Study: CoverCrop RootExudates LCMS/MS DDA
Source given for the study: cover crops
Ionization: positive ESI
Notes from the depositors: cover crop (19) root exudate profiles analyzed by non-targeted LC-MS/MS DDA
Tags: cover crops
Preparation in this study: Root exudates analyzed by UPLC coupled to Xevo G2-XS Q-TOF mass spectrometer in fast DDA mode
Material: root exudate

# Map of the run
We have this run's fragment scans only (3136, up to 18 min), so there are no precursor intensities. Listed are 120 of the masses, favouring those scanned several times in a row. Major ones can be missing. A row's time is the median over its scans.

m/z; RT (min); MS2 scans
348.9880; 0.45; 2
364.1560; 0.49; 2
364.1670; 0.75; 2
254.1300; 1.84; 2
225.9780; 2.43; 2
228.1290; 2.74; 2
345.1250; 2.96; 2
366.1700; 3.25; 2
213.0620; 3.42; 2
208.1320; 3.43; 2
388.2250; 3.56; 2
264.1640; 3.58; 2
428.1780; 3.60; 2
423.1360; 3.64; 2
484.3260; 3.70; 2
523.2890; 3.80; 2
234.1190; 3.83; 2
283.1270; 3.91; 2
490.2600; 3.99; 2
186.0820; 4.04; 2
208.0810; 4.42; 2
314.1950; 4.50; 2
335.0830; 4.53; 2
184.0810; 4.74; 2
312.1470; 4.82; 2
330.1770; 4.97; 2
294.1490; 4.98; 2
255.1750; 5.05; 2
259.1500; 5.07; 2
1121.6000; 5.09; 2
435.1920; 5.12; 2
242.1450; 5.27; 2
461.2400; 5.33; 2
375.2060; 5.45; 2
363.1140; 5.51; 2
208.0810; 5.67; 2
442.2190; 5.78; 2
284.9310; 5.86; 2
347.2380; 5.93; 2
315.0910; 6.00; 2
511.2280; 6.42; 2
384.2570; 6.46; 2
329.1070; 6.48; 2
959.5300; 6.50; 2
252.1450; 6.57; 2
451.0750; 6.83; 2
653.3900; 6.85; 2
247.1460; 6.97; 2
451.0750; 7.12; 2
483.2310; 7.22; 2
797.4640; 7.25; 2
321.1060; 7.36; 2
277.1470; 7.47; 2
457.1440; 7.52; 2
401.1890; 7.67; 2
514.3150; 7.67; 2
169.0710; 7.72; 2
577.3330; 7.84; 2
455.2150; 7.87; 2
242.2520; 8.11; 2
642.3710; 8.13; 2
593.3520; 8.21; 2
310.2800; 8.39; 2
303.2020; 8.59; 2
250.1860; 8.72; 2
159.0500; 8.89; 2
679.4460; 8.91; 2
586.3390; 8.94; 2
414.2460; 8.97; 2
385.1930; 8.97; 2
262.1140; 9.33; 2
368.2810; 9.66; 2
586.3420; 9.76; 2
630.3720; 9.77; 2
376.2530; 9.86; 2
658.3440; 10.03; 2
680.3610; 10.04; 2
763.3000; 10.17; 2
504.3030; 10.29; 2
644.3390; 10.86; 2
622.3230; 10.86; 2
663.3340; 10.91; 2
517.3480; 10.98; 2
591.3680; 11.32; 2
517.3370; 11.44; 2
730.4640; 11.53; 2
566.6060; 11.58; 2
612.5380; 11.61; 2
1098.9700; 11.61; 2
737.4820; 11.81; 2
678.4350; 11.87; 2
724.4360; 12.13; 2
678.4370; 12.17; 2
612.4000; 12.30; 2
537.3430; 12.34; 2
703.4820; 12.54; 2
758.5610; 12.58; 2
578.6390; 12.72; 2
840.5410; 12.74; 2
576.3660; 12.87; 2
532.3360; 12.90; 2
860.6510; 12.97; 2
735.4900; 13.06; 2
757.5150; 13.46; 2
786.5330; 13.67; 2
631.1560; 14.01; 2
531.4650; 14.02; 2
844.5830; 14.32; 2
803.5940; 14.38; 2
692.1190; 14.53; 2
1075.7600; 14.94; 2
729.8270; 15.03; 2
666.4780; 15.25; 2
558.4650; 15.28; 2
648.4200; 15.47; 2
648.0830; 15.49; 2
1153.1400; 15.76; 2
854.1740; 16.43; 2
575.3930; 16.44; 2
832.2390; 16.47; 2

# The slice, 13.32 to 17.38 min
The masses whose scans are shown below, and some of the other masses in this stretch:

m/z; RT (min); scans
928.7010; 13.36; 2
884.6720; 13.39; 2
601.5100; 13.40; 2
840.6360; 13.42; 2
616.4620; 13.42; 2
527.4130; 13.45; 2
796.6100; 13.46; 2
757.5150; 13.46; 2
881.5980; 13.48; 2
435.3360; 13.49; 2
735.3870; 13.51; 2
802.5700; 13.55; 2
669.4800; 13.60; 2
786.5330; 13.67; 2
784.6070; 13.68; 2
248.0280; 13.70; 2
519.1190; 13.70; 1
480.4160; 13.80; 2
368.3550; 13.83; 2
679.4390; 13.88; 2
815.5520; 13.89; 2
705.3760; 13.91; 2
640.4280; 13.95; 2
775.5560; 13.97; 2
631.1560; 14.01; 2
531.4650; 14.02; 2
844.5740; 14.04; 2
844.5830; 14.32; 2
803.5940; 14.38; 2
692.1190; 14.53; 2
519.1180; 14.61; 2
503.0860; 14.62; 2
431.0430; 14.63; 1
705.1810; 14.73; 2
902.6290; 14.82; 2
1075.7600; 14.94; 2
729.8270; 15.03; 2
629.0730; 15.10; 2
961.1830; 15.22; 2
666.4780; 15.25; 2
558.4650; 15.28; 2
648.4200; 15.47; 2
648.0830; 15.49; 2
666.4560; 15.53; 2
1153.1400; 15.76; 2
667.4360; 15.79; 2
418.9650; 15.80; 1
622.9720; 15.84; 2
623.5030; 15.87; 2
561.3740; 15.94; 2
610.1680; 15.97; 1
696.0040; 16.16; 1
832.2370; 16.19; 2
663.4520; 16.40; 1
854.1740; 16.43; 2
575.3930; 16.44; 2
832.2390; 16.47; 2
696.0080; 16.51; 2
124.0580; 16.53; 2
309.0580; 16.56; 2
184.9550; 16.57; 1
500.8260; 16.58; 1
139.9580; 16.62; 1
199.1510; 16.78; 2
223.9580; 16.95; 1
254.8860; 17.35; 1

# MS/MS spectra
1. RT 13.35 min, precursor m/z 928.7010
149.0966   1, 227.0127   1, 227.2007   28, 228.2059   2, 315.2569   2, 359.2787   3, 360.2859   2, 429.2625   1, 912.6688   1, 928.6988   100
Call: Tentative composition C48H98NO15+. (p = 0.71).
Peak formulas, by exact mass:
- 149.0966 = C10H13O+
- 227.2007 = C14H27O2+
- 359.2787 = C20H39O5+
- 429.2625 = C26H37O5+
- 912.6688 = C47H94NO15+ (loss of CH4)
- 928.6988 = precursor
Structure candidates for C48H94O15 [M+NH4]+, most likely first:
- CCCCCCCCCCCC(=O)OCCOCCOCCOCCOCCOCCOCCOCCOCCOCCOCCOCCOC(=O)CCCCCCCCCCC, p=0.41
- not listed, p=0.59

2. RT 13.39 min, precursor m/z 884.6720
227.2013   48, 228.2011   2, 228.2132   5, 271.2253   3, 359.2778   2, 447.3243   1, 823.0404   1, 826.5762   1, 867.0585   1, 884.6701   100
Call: [M+NH4]+ of C46H90O14; probably CCCCCCCCCCCC(=O)OCCOCCOCCOCCOCCOCCOCCOCCOCCOCCOCCOC(=O)CCCCCCCCCCC or a near isomer. A better scan would help confirm this. (p = 0.73).
Peak formulas, by exact mass:
- 227.2013 = C14H27O2+
- 271.2253 = C16H31O3+
- 884.6701 = precursor

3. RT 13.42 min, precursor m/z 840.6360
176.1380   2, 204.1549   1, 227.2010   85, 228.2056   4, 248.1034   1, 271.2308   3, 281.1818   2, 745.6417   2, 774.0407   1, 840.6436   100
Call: [M+NH4]+ of C44H86O13; probably CCCCCCCCCCCC(=O)OCCOCCOCCOCCOCCOCCOCCOCCOCCOCCOC(=O)CCCCCCCCCCC or a near isomer. (p = 0.78).
Peak formulas, by exact mass:
- 227.2010 = C14H27O2+
- 840.6436 = precursor

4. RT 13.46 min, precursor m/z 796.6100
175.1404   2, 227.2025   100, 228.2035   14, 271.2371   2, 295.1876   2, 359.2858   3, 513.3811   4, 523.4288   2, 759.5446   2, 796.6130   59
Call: [M+NH4]+ of C42H82O12; probably CCCCCCCCCCCC(=O)OCCOCCOCCOCCOCCOCCOCCOCCOCCOC(=O)CCCCCCCCCCC or a near isomer. A better scan would help confirm this. (p = 0.71).
Peak formulas, by exact mass:
- 227.2025 = C14H27O2+
- 796.6130 = precursor

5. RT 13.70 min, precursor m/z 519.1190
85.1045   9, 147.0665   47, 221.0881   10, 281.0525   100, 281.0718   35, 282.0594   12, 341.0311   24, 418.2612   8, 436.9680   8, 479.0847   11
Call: Reads as siloxane background ion. A better scan would help confirm this. (p = 0.93)

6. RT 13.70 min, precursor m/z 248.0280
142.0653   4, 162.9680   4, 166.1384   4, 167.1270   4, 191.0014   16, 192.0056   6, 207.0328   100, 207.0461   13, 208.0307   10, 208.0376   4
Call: Reads as siloxane background ion. (p = 0.95)

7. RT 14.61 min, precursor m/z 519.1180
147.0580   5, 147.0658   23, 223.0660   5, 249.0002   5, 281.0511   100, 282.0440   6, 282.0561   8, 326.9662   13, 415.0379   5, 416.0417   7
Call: Reads as siloxane background ion. (p = 0.95)

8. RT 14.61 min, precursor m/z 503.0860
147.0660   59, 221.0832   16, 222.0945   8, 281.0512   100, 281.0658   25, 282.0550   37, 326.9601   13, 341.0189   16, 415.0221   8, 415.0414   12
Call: Reads as siloxane background ion. (p = 0.95)

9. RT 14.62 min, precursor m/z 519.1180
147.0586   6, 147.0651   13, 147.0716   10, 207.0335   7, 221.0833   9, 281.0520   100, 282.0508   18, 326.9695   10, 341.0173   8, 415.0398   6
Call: Reads as siloxane background ion. (p = 0.95)

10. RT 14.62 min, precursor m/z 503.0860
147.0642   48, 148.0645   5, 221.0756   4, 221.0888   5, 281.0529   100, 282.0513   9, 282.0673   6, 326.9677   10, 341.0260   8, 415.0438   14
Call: Reads as siloxane background ion. (p = 0.95)

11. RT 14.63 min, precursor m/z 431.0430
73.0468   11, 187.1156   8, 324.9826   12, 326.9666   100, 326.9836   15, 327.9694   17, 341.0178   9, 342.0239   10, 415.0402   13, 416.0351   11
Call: Reads as inorganic or metal-containing ion. A better scan would help confirm this. (p = 0.78)

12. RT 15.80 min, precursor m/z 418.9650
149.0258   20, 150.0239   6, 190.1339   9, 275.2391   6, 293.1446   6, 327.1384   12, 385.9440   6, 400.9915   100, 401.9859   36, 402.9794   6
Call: Reads as inorganic or metal-containing ion. A better scan would help confirm this. (p = 0.55)

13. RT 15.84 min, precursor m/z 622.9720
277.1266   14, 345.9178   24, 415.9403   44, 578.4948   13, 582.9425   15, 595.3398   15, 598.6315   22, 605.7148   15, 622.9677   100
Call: Reads as inorganic or metal-containing ion. (p = 0.65)

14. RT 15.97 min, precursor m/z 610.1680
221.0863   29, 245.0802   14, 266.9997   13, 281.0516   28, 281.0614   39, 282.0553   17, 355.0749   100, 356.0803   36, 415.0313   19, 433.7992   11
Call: Reads as siloxane background ion. A better scan would help confirm this. (p = 0.93)

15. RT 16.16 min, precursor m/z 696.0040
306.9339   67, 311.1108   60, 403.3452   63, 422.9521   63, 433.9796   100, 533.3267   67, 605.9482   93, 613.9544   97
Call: Reads as inorganic or metal-containing ion. (p = 0.65)

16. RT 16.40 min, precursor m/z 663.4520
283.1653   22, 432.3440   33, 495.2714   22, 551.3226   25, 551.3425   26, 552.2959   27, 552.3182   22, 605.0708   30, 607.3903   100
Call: Tentative composition C42H64O4P+.

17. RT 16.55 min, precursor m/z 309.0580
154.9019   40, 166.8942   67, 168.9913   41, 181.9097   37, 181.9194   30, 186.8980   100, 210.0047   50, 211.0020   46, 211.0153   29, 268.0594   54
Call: Reads as inorganic or metal-containing ion. (p = 0.65)

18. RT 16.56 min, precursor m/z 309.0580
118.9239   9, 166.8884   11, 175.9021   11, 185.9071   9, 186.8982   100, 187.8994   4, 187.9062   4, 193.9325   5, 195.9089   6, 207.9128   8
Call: Reads as inorganic or metal-containing ion. (p = 0.65)

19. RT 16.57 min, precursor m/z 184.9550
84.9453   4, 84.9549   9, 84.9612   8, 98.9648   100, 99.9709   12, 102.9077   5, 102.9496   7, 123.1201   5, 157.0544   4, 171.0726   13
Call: Reads as inorganic or metal-containing ion. (p = 0.80)

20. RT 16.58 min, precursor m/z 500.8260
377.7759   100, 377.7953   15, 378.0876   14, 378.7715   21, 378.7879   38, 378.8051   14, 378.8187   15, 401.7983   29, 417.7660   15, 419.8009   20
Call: Reads as inorganic or metal-containing ion. (p = 0.65)

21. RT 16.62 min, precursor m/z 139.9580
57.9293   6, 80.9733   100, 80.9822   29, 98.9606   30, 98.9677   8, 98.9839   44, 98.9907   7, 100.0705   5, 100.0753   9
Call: Reads as inorganic or metal-containing ion. (p = 0.80)

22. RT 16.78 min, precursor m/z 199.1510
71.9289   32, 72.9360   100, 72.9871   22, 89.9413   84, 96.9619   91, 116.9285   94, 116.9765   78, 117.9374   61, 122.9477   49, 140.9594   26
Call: Reads as inorganic or metal-containing ion. (p = 0.80)

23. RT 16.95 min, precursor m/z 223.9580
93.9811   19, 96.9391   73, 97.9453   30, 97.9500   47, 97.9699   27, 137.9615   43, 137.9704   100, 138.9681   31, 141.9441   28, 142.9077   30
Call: Reads as inorganic or metal-containing ion. (p = 0.80)

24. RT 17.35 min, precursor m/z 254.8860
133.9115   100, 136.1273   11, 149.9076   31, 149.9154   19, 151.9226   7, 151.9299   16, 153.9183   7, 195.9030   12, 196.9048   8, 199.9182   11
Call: Reads as inorganic or metal-containing ion. (p = 0.65)

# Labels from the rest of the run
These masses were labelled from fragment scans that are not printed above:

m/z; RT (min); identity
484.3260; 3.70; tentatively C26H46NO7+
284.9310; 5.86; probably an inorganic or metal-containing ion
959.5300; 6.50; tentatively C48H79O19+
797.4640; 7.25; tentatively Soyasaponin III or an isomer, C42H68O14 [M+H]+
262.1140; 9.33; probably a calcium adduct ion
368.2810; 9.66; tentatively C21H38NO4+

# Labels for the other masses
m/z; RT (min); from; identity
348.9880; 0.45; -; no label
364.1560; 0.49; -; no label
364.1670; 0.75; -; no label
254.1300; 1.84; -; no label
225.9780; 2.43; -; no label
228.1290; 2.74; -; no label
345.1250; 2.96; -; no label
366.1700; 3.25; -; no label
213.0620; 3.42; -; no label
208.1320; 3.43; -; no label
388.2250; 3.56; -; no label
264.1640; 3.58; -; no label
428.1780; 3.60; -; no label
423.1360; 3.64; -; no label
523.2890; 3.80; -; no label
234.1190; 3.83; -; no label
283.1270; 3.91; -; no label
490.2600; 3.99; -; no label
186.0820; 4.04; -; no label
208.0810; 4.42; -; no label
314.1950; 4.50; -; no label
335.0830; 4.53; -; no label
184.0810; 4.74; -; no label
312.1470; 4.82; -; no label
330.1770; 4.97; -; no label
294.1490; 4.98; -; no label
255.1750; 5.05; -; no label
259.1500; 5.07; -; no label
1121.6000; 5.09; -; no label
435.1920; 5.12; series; probably an ethoxylated polymer, one of a series 44.026 Da apart in neutral mass
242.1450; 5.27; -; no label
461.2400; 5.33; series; probably an ethoxylated polymer, one of a series 44.026 Da apart in neutral mass
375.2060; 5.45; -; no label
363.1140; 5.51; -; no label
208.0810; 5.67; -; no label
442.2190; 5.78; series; probably an ethoxylated polymer, one of a series 44.026 Da apart in neutral mass
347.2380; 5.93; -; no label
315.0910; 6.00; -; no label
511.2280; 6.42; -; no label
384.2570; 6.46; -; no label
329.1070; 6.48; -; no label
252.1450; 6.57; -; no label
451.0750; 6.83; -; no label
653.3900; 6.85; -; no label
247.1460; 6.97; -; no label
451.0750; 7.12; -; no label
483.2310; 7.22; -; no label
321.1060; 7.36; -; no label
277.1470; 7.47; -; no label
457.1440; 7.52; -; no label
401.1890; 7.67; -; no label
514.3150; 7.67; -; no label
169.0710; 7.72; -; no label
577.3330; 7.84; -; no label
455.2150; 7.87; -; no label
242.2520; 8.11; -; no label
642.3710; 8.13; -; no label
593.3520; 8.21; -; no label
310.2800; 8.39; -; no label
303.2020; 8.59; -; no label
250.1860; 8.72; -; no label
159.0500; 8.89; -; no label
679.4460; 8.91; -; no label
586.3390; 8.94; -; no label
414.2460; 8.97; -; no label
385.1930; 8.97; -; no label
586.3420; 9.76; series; probably an ethoxylated polymer, one of a series 44.026 Da apart in neutral mass
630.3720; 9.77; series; probably an ethoxylated polymer, one of a series 44.026 Da apart in neutral mass
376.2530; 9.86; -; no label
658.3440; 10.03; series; probably an ethoxylated polymer, one of a series 44.026 Da apart in neutral mass
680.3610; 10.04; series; probably an ethoxylated polymer, one of a series 44.026 Da apart in neutral mass
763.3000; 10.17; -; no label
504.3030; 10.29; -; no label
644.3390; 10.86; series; probably an ethoxylated polymer, one of a series 44.026 Da apart in neutral mass
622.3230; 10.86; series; probably an ethoxylated polymer, one of a series 44.026 Da apart in neutral mass
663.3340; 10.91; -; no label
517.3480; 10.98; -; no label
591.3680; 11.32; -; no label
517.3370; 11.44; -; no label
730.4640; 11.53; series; probably an ethoxylated polymer, one of a series 44.026 Da apart in neutral mass
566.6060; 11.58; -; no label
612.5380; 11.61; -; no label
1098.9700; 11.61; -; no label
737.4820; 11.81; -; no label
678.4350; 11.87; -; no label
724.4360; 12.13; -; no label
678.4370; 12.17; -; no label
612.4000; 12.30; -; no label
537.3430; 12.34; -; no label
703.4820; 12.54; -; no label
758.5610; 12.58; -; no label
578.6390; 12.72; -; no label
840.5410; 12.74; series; probably an ethoxylated polymer, one of a series 44.026 Da apart in neutral mass
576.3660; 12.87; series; probably an ethoxylated polymer, one of a series 44.026 Da apart in neutral mass
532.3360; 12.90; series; probably an ethoxylated polymer, one of a series 44.026 Da apart in neutral mass
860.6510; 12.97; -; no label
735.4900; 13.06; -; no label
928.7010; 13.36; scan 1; tentatively C48H98NO15+
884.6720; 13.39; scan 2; likely CCCCCCCCCCCC(=O)OCCOCCOCCOCCOCCOCCOCCOCCOCCOCCOCCOC(=O)CCCCCCCCCCC or an isomer, C46H90O14 [M+NH4]+, usually a lab contaminant
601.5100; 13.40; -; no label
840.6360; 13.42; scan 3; likely CCCCCCCCCCCC(=O)OCCOCCOCCOCCOCCOCCOCCOCCOCCOCCOC(=O)CCCCCCCCCCC or an isomer, C44H86O13 [M+NH4]+, usually a lab contaminant
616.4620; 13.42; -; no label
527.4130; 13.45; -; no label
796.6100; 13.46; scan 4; likely CCCCCCCCCCCC(=O)OCCOCCOCCOCCOCCOCCOCCOCCOCCOC(=O)CCCCCCCCCCC or an isomer, C42H82O12 [M+NH4]+, usually a lab contaminant
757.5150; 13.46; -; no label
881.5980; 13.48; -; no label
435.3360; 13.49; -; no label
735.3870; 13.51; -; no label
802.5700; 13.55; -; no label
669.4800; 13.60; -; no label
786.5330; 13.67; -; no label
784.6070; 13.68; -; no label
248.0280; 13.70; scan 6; probably a siloxane background ion
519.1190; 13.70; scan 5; probably a siloxane background ion
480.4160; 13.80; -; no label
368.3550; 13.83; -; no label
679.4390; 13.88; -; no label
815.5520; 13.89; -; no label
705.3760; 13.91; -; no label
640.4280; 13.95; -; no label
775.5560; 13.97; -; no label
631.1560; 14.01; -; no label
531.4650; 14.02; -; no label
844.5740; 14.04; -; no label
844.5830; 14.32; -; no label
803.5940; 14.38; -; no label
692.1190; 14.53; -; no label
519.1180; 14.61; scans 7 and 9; probably a siloxane background ion
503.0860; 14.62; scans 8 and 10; probably a siloxane background ion
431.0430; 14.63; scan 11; probably an inorganic or metal-containing ion
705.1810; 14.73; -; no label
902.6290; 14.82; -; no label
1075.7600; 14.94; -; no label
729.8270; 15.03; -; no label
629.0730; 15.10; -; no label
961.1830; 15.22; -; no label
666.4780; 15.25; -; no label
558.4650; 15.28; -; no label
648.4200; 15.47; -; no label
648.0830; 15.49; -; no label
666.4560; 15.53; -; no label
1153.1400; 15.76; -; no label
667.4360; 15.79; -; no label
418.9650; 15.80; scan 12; probably an inorganic or metal-containing ion
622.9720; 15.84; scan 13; probably an inorganic or metal-containing ion
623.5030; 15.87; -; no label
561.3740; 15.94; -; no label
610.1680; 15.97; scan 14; probably a siloxane background ion
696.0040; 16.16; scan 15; probably an inorganic or metal-containing ion
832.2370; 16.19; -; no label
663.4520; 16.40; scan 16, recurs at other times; tentatively C42H64O4P+ (perhaps background, or a peak's tail)
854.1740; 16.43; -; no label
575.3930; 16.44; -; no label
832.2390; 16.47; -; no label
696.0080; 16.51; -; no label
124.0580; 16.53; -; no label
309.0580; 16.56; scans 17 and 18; probably an inorganic or metal-containing ion
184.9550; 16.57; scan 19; probably an inorganic or metal-containing ion
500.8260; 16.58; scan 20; probably an inorganic or metal-containing ion
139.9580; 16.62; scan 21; probably an inorganic or metal-containing ion
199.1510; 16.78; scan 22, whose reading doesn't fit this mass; no label
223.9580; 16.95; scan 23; probably an inorganic or metal-containing ion
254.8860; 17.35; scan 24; probably an inorganic or metal-containing ion